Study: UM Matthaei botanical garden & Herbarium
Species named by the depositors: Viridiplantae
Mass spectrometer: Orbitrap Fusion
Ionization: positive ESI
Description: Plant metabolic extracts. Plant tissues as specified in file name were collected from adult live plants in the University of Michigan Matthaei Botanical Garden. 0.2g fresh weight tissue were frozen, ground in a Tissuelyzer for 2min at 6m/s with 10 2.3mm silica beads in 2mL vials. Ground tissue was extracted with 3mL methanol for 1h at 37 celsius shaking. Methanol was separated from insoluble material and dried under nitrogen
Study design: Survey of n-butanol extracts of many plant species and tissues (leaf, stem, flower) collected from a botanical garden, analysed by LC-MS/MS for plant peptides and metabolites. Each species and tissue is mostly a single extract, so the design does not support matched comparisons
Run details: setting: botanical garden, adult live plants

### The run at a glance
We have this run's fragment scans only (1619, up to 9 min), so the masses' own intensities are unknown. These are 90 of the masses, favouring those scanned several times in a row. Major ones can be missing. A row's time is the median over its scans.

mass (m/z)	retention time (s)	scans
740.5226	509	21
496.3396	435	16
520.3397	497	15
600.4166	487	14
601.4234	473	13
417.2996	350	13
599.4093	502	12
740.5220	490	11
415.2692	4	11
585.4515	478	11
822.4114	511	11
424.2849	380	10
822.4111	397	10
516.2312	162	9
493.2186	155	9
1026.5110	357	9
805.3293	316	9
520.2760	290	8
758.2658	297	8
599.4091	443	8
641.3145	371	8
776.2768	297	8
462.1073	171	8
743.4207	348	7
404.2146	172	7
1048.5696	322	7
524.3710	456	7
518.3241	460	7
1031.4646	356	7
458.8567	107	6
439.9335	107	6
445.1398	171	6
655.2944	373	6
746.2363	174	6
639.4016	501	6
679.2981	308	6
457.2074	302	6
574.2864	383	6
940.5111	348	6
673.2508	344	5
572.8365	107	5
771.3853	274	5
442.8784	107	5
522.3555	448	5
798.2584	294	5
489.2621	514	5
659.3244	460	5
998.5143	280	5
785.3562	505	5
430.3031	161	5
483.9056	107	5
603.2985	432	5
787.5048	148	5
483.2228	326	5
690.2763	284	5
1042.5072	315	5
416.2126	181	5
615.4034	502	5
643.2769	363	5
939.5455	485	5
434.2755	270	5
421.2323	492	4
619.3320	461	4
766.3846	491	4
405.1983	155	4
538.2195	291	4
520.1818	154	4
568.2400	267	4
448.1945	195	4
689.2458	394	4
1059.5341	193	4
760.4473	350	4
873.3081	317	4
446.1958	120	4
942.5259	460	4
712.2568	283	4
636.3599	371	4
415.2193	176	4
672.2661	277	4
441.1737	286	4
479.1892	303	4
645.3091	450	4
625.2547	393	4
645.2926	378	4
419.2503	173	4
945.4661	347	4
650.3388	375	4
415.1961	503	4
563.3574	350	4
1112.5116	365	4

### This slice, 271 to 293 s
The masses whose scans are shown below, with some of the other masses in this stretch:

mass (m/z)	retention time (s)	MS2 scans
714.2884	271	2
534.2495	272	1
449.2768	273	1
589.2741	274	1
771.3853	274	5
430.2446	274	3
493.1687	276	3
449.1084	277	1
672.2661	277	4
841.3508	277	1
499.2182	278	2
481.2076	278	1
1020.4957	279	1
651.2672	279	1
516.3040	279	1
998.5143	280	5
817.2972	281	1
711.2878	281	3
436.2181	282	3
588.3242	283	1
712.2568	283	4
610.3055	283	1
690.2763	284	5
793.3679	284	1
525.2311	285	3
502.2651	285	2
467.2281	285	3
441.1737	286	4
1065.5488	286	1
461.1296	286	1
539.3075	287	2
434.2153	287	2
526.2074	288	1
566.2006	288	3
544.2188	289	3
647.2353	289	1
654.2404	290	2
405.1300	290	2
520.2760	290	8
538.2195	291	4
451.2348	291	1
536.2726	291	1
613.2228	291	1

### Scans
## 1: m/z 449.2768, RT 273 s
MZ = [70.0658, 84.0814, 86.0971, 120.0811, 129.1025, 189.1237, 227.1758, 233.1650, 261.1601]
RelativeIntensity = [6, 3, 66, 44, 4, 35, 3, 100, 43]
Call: C23H37N4O5+; most likely C23H36N4O5 as [M+H]+. No structure assigned. Confidence 0.95. Class: Polypeptides.
Fragment ions: 261.1601: C15H21N2O2+; 233.1650: C14H21N2O+; 189.1237: C8H17N2O3+; 129.1025: C6H13N2O+; 120.0811: C8H10N+; 86.0971: C5H12N+; 70.0658: C4H8N+

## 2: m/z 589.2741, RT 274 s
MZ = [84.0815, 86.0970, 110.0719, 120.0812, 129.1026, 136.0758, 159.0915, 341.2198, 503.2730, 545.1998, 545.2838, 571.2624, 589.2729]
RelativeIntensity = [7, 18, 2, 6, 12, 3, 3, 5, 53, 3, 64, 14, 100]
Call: Mass differences fit CO2 to 545.2838, C3H2O3 to 503.2730. Low-mass fragments fit 136.0758 C8H10NO+, 129.1026 C6H13N2O+, 120.0812 C8H10N+, 86.0970 C5H12N+, 84.0815 C5H10N+. Formula: undetermined. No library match.

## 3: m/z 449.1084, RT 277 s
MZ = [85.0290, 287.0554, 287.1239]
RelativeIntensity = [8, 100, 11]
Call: Kaempferol-3-O-glucoside, C21H20O11, [M+H]+, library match (level 2). SMILES O=c1c(OC2OC(CO)C(O)C(O)C2O)c(-c2ccc(O)cc2)oc2cc(O)cc(O)c12 Could also be Kaempferol-4'-glucoside (O=c1c(O)c(-c2ccc(OC3OC(CO)C(O)C(O)C3O)cc2)oc2cc(O)cc(O)c12). Compound class: Phenylpropanoids and polyketides / Flavonoids.
Fragment ions: 287.0554: C15H11O6+; 85.0290: C4H5O2+

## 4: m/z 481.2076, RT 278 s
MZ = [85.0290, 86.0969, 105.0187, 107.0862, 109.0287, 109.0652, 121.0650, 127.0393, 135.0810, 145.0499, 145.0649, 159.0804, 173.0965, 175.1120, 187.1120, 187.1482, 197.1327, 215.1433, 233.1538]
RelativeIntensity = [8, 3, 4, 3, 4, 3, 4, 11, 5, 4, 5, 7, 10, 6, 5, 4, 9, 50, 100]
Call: Ion formula C24H33O10+; adduct and structure open. Confidence 0.99. Class: Prenol lipids.
Fragment ions: 233.1538: C15H21O2+; 215.1433: C15H19O+; 197.1327: C15H17+; 187.1482: C14H19+; 187.1120: C13H15O+; 175.1120: C12H15O+; 173.0965: C12H13O+; 159.0804: C11H11O+; 145.0649: C10H9O+; 135.0810: C9H11O+; 127.0393: C6H7O3+; 105.0187: C3H5O4+; 85.0290: C4H5O2+

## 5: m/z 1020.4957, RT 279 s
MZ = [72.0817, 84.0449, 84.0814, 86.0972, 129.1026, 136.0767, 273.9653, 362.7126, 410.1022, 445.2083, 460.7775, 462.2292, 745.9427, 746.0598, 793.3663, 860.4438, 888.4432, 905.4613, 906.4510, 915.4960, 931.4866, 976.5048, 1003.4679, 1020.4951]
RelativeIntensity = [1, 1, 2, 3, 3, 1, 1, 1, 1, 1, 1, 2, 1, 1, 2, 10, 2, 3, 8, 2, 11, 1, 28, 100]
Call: Mass differences fit NH3 to 1003.4679. Low-mass fragments fit 129.1026 C6H13N2O+, 86.0972 C5H12N+, 84.0814 C5H10N+. Formula: undetermined. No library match.

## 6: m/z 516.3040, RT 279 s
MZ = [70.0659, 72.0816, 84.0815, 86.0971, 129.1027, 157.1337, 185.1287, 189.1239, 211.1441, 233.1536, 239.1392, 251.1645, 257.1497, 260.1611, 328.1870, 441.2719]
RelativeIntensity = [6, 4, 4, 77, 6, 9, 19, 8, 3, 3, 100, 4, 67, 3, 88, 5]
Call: Low-mass fragments fit 157.1337 C8H17N2O+, 129.1027 C6H13N2O+, 86.0971 C5H12N+, 70.0659 C4H8N+. Formula: undetermined. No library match.

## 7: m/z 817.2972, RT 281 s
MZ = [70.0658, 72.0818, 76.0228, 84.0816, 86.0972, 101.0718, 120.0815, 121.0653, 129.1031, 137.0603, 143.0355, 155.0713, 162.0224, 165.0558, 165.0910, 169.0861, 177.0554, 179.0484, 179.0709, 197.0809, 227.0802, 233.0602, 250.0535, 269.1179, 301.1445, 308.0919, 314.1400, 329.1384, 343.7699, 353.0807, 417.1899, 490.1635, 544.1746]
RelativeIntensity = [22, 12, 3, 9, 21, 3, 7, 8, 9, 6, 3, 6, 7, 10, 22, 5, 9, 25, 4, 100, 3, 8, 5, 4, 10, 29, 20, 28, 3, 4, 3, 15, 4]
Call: Low-mass fragments fit 137.0603 C8H9O2+, 129.1031 C6H13N2O+, 121.0653 C8H9O+, 120.0815 C8H10N+, 86.0972 C5H12N+, 70.0658 C4H8N+. Formula: undetermined. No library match.

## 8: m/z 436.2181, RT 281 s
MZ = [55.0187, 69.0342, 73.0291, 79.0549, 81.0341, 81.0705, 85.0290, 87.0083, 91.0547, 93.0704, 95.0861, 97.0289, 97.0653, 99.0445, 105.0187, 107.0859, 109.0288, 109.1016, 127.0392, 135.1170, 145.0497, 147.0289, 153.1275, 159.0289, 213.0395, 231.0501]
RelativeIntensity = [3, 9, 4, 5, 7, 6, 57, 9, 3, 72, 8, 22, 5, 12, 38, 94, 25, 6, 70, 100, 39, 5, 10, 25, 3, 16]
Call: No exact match. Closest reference: 2-[(2E)-4-hydroxy-3,7-dimethylocta-2,6-dienoxy]-6-(hydroxymethyl)oxane-3,4,5-triol, CC(C)=CCC(O)C(C)=CCOC1OC(CO)C(O)C(O)C1O ([M+NH4]+ 350.2173), shifted by +86.0004 (+C3H2O3). Likely C19H30O10, observed as [M+NH4]+. The link is tentative.
Fragment ions: 231.0501: C9H11O7+; 213.0395: C9H9O6+; 159.0289: C6H7O5+; 153.1275: C10H17O+; 147.0289: C5H7O5+; 145.0497: C6H9O4+; 135.1170: C10H15+; 127.0392: C6H7O3+; 109.1016: C8H13+; 109.0288: C6H5O2+; 107.0859: C8H11+; 97.0653: C6H9O+; 97.0289: C5H5O2+; 95.0861: C7H11+; 93.0704: C7H9+; 91.0547: C7H7+; 85.0290: C4H5O2+; 81.0705: C6H9+; 81.0341: C5H5O+; 79.0549: C6H7+; 73.0291: C3H5O2+; 69.0342: C4H5O+; 55.0187: C3H3O+

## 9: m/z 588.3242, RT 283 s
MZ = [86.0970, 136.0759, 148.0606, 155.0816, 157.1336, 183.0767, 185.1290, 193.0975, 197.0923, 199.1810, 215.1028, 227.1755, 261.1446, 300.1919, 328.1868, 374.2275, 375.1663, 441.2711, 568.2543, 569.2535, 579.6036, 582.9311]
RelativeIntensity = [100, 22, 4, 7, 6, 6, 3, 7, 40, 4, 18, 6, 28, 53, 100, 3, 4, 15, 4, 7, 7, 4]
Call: C26H46N5O10+; most likely C26H45N5O10 as [M+H]+. No structure assigned. Confidence 0.95. Class: Carboxylic acids and derivatives.
Fragment ions: 375.1663: C17H27O9+; 328.1868: C15H26N3O5+; 300.1919: C14H26N3O4+; 261.1446: C11H21N2O5+; 227.1755: C12H23N2O2+; 215.1028: C9H15N2O4+; 197.0923: C9H13N2O3+; 193.0975: C10H13N2O2+; 183.0767: C8H11N2O3+; 157.1336: C8H17N2O+; 155.0816: C7H11N2O2+; 148.0606: C5H10NO4+; 136.0759: C8H10NO+; 86.0970: C5H12N+
Chance of each structure for C26H45N5O10 [M+H]+: CCC(C)C(NC(=O)C(C)NC(=O)C(NC(C)=O)C(C)O)C(=O)NC(C(=O)NC(CCC(=O)O)C(=O)O)C(C)CC (in silico) (0.15); other (0.85)

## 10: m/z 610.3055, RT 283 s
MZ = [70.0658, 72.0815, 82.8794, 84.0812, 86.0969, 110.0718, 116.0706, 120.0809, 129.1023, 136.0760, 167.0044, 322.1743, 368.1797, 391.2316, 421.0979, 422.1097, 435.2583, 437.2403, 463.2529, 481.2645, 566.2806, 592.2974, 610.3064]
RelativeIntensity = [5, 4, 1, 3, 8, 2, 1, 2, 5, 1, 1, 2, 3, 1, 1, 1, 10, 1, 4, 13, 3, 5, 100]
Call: Elutes with scan 9, and the two masses fit one molecule, C26H45N5O10, as [M+H]+ there and [M+Na]+ here. The ion is then C26H45N5NaO10+.
Fragment ions: 610.3064: C26H45N5NaO10+ (precursor); 592.2974: C26H43N5NaO9+ loss of H2O; 481.2645: C21H38N4NaO7+; 322.1743: C14H25N3NaO4+; 136.0760: C8H10NO+; 129.1023: C6H13N2O+; 120.0809: C8H10N+; 116.0706: C5H10NO2+; 110.0718: C5H8N3+; 86.0969: C5H12N+; 84.0812: C5H10N+; 72.0815: C4H10N+; 70.0658: C4H8N+

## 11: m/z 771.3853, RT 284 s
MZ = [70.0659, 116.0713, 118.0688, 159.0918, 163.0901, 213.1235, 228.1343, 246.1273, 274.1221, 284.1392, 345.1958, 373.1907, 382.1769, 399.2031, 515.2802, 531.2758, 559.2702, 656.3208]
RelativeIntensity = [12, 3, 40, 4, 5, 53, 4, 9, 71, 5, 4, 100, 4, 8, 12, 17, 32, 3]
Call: C37H55N8O8S+; most likely C37H54N8O8S as [M+H]+. No structure assigned. Confidence 0.76.
Fragment ions: 163.0901: C6H15N2OS+; 118.0688: C5H12NS+; 70.0659: C4H8N+
Chance of each structure for C37H54N8O8S [M+H]+: CNC(CCSC)C(=O)NC(CCC(N)=O)C(=O)NC(C(=O)NC(Cc1c[nH]c2ccccc12)C(=O)N1CCCC1C(=O)N1CCCC1C(=O)O)C(C)C (in silico) (0.11); other (0.89)

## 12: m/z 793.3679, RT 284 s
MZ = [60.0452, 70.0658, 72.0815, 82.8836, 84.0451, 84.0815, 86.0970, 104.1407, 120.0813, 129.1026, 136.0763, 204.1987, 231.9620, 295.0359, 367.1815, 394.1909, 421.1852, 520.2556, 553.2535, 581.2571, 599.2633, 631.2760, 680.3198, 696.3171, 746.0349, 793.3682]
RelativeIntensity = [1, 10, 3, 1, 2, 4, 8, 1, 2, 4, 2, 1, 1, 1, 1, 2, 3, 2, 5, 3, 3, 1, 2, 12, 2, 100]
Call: C37H54N8NaO8S+; most likely C37H54N8O8S as [M+Na]+. No structure assigned. This ion alone may not settle the call. Confidence 0.71.
Fragment ions: 793.3682: C37H54N8NaO8S+ (precursor); 136.0763: C8H10NO+; 129.1026: C6H13N2O+; 120.0813: C8H10N+; 86.0970: C5H12N+; 84.0815: C5H10N+; 84.0451: C4H6NO+; 72.0815: C4H10N+; 70.0658: C4H8N+; 60.0452: C2H6NO+

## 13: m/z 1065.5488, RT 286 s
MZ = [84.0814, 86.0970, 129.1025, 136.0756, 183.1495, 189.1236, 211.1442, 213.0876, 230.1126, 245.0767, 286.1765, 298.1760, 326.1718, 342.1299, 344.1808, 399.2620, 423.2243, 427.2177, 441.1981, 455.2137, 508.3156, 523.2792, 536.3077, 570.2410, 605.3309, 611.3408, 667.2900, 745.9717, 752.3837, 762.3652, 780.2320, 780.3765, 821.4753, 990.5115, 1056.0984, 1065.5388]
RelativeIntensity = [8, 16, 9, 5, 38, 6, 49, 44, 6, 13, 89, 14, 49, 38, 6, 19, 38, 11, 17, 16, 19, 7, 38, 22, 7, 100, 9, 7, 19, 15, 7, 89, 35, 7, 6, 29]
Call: Low-mass fragments fit 129.1025 C6H13N2O+, 86.0970 C5H12N+, 84.0814 C5H10N+. Formula: undetermined. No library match.

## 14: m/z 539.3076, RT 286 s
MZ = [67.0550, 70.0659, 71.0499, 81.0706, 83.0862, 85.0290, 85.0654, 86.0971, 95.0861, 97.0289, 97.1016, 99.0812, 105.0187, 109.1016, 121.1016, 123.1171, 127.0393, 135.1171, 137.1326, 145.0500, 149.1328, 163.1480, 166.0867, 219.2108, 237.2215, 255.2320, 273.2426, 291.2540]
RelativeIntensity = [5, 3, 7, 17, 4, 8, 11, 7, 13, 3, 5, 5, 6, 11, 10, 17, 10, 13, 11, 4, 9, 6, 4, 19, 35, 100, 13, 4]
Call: Ion formula C25H47O12+; adduct and structure open. Confidence 0.97.
Fragment ions: 291.2540: C16H35O4+; 273.2426: C16H33O3+; 255.2320: C16H31O2+; 237.2215: C16H29O+; 219.2108: C16H27+; 163.1480: C12H19+; 149.1328: C11H17+; 145.0500: C6H9O4+; 137.1326: C10H17+; 135.1171: C10H15+; 127.0393: C6H7O3+; 123.1171: C9H15+; 121.1016: C9H13+; 109.1016: C8H13+; 105.0187: C3H5O4+; 99.0812: C6H11O+; 97.1016: C7H13+; 95.0861: C7H11+; 85.0654: C5H9O+; 85.0290: C4H5O2+; 83.0862: C6H11+; 81.0706: C6H9+; 71.0499: C4H7O+; 67.0550: C5H7+

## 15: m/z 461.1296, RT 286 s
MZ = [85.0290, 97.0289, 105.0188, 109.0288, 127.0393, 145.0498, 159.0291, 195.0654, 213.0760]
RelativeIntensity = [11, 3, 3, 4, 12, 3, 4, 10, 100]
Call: Ion formula C19H25O13+; adduct and structure open. Confidence 0.99. Class: Organooxygen compounds.
Fragment ions: 213.0760: C10H13O5+; 195.0654: C10H11O4+; 127.0393: C6H7O3+; 109.0288: C6H5O2+; 85.0290: C4H5O2+

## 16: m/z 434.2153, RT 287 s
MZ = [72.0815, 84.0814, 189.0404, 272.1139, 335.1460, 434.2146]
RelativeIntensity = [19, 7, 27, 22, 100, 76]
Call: Low-mass fragments fit 84.0814 C5H10N+, 72.0815 C4H10N+. Ranked ion formulas (unconfirmed): C18H32N3O9+, score 0.09. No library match.

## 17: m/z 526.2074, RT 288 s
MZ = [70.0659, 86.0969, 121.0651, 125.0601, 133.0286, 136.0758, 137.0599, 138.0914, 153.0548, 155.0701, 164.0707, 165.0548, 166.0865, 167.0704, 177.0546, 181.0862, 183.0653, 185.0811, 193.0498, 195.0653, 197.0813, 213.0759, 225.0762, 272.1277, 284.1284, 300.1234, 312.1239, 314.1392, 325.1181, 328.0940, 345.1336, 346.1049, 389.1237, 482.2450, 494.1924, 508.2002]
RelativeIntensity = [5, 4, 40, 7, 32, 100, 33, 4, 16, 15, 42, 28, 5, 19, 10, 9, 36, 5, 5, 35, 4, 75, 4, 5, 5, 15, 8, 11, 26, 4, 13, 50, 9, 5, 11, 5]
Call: Tentative composition C28H32NO9+. Confidence 0.78.
Fragment ions: 389.1237: C20H21O8+; 346.1049: C18H18O7+•; 345.1336: C19H21O6+; 314.1392: C18H20NO4+; 312.1239: C18H18NO4+; 300.1234: C17H18NO4+; 284.1284: C17H18NO3+; 272.1277: C16H18NO3+; 213.0759: C10H13O5+; 195.0653: C10H11O4+; 193.0498: C10H9O4+; 185.0811: C9H13O4+; 183.0653: C9H11O4+; 181.0862: C10H13O3+; 177.0546: C10H9O3+; 167.0704: C9H11O3+; 166.0865: C9H12NO2+; 165.0548: C9H9O3+; 164.0707: C9H10NO2+; 155.0701: C8H11O3+; 153.0548: C8H9O3+; 137.0599: C8H9O2+; 136.0758: C8H10NO+; 133.0286: C8H5O2+; 125.0601: C7H9O2+; 121.0651: C8H9O+; 86.0969: C5H12N+; 70.0659: C4H8N+

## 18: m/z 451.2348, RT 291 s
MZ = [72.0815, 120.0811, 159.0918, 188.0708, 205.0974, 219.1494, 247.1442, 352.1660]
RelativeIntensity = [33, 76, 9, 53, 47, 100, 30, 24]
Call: [M+H]+ of C25H30N4O4; a weak lead is CC(C)C(N)C(=O)NC(Cc1ccccc1)C(=O)NC(Cc1c[nH]c2ccccc12)C(=O)O or something close to it. Confidence 0.64.
Fragment ions: 352.1660: C20H22N3O3+ loss of C5H9NO; 247.1442: C14H19N2O2+; 219.1494: C13H19N2O+; 205.0974: C11H13N2O2+; 188.0708: C11H10NO2+; 159.0918: C10H11N2+; 120.0811: C8H10N+; 72.0815: C4H10N+

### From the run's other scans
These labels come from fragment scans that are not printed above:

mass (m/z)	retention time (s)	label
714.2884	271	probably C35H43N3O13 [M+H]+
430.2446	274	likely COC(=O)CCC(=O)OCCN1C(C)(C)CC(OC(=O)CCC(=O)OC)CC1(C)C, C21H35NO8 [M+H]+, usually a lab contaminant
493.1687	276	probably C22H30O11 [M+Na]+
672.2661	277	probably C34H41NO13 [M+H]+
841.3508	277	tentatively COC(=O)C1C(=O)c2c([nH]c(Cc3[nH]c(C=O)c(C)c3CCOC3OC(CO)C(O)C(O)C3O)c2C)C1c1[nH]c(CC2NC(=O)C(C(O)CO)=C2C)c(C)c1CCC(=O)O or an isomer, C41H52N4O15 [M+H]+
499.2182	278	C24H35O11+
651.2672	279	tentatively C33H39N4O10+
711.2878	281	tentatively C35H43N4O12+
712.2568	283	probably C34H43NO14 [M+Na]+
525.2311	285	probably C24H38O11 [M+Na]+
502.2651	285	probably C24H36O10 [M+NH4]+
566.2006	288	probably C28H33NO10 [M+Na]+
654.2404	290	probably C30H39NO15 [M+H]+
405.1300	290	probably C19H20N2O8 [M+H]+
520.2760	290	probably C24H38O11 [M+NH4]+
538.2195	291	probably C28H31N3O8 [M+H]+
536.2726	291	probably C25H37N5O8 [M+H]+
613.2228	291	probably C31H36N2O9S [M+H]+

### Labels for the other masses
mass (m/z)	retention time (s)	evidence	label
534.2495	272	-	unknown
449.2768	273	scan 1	probably C23H36N4O5 [M+H]+
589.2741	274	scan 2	unknown
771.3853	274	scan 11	probably C37H54N8O8S [M+H]+
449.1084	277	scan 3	putatively Kaempferol-3-O-glucoside or an isomer, C21H20O11 [M+H]+
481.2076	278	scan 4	C24H33O10+
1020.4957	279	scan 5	unknown
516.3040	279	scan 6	unknown
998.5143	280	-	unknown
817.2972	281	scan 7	unknown
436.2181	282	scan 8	probably C19H30O10 [M+NH4]+
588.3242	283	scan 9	probably C26H45N5O10 [M+H]+
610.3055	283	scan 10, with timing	probably [M+Na]+ of the molecule that gives 588.3242 (C26H45N5O10)
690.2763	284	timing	probably [M+H]+ of the molecule that gives 712.2568 (C34H43NO14)
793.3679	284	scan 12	probably C37H54N8O8S [M+Na]+
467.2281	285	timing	probably [M+H-H2O]+ of the molecule that gives 502.2651 (C24H36O10)
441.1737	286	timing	probably [M+Na]+ of the molecule that gives 436.2181 (C19H30O10)
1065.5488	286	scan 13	unknown
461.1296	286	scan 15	C19H25O13+
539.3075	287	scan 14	C25H47O12+
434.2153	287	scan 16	unknown
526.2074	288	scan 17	tentatively C28H32NO9+
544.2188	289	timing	probably [M+H]+ of the molecule that gives 566.2006 (C28H33NO10)
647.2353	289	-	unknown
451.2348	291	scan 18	tentatively CC(C)C(N)C(=O)NC(Cc1ccccc1)C(=O)NC(Cc1c[nH]c2ccccc12)C(=O)O or an isomer, C25H30N4O4 [M+H]+

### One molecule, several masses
- At 282 s, 2 masses probably come from one molecule, C19H30O10: 436.2181 [M+NH4]+ and 441.1737 [M+Na]+.
- At 283 s, 2 masses probably come from one molecule, C26H45N5O10: 588.3242 [M+H]+ and 610.3055 [M+Na]+.
- At 283 s, 2 masses probably come from one molecule, C34H43NO14: 712.2568 [M+Na]+ and 690.2763 [M+H]+.
- At 285 s, 2 masses probably come from one molecule, C24H36O10: 502.2651 [M+NH4]+ and 467.2281 [M+H-H2O]+.
- At 288 s, 2 masses probably come from one molecule, C28H33NO10: 566.2006 [M+Na]+ and 544.2188 [M+H]+.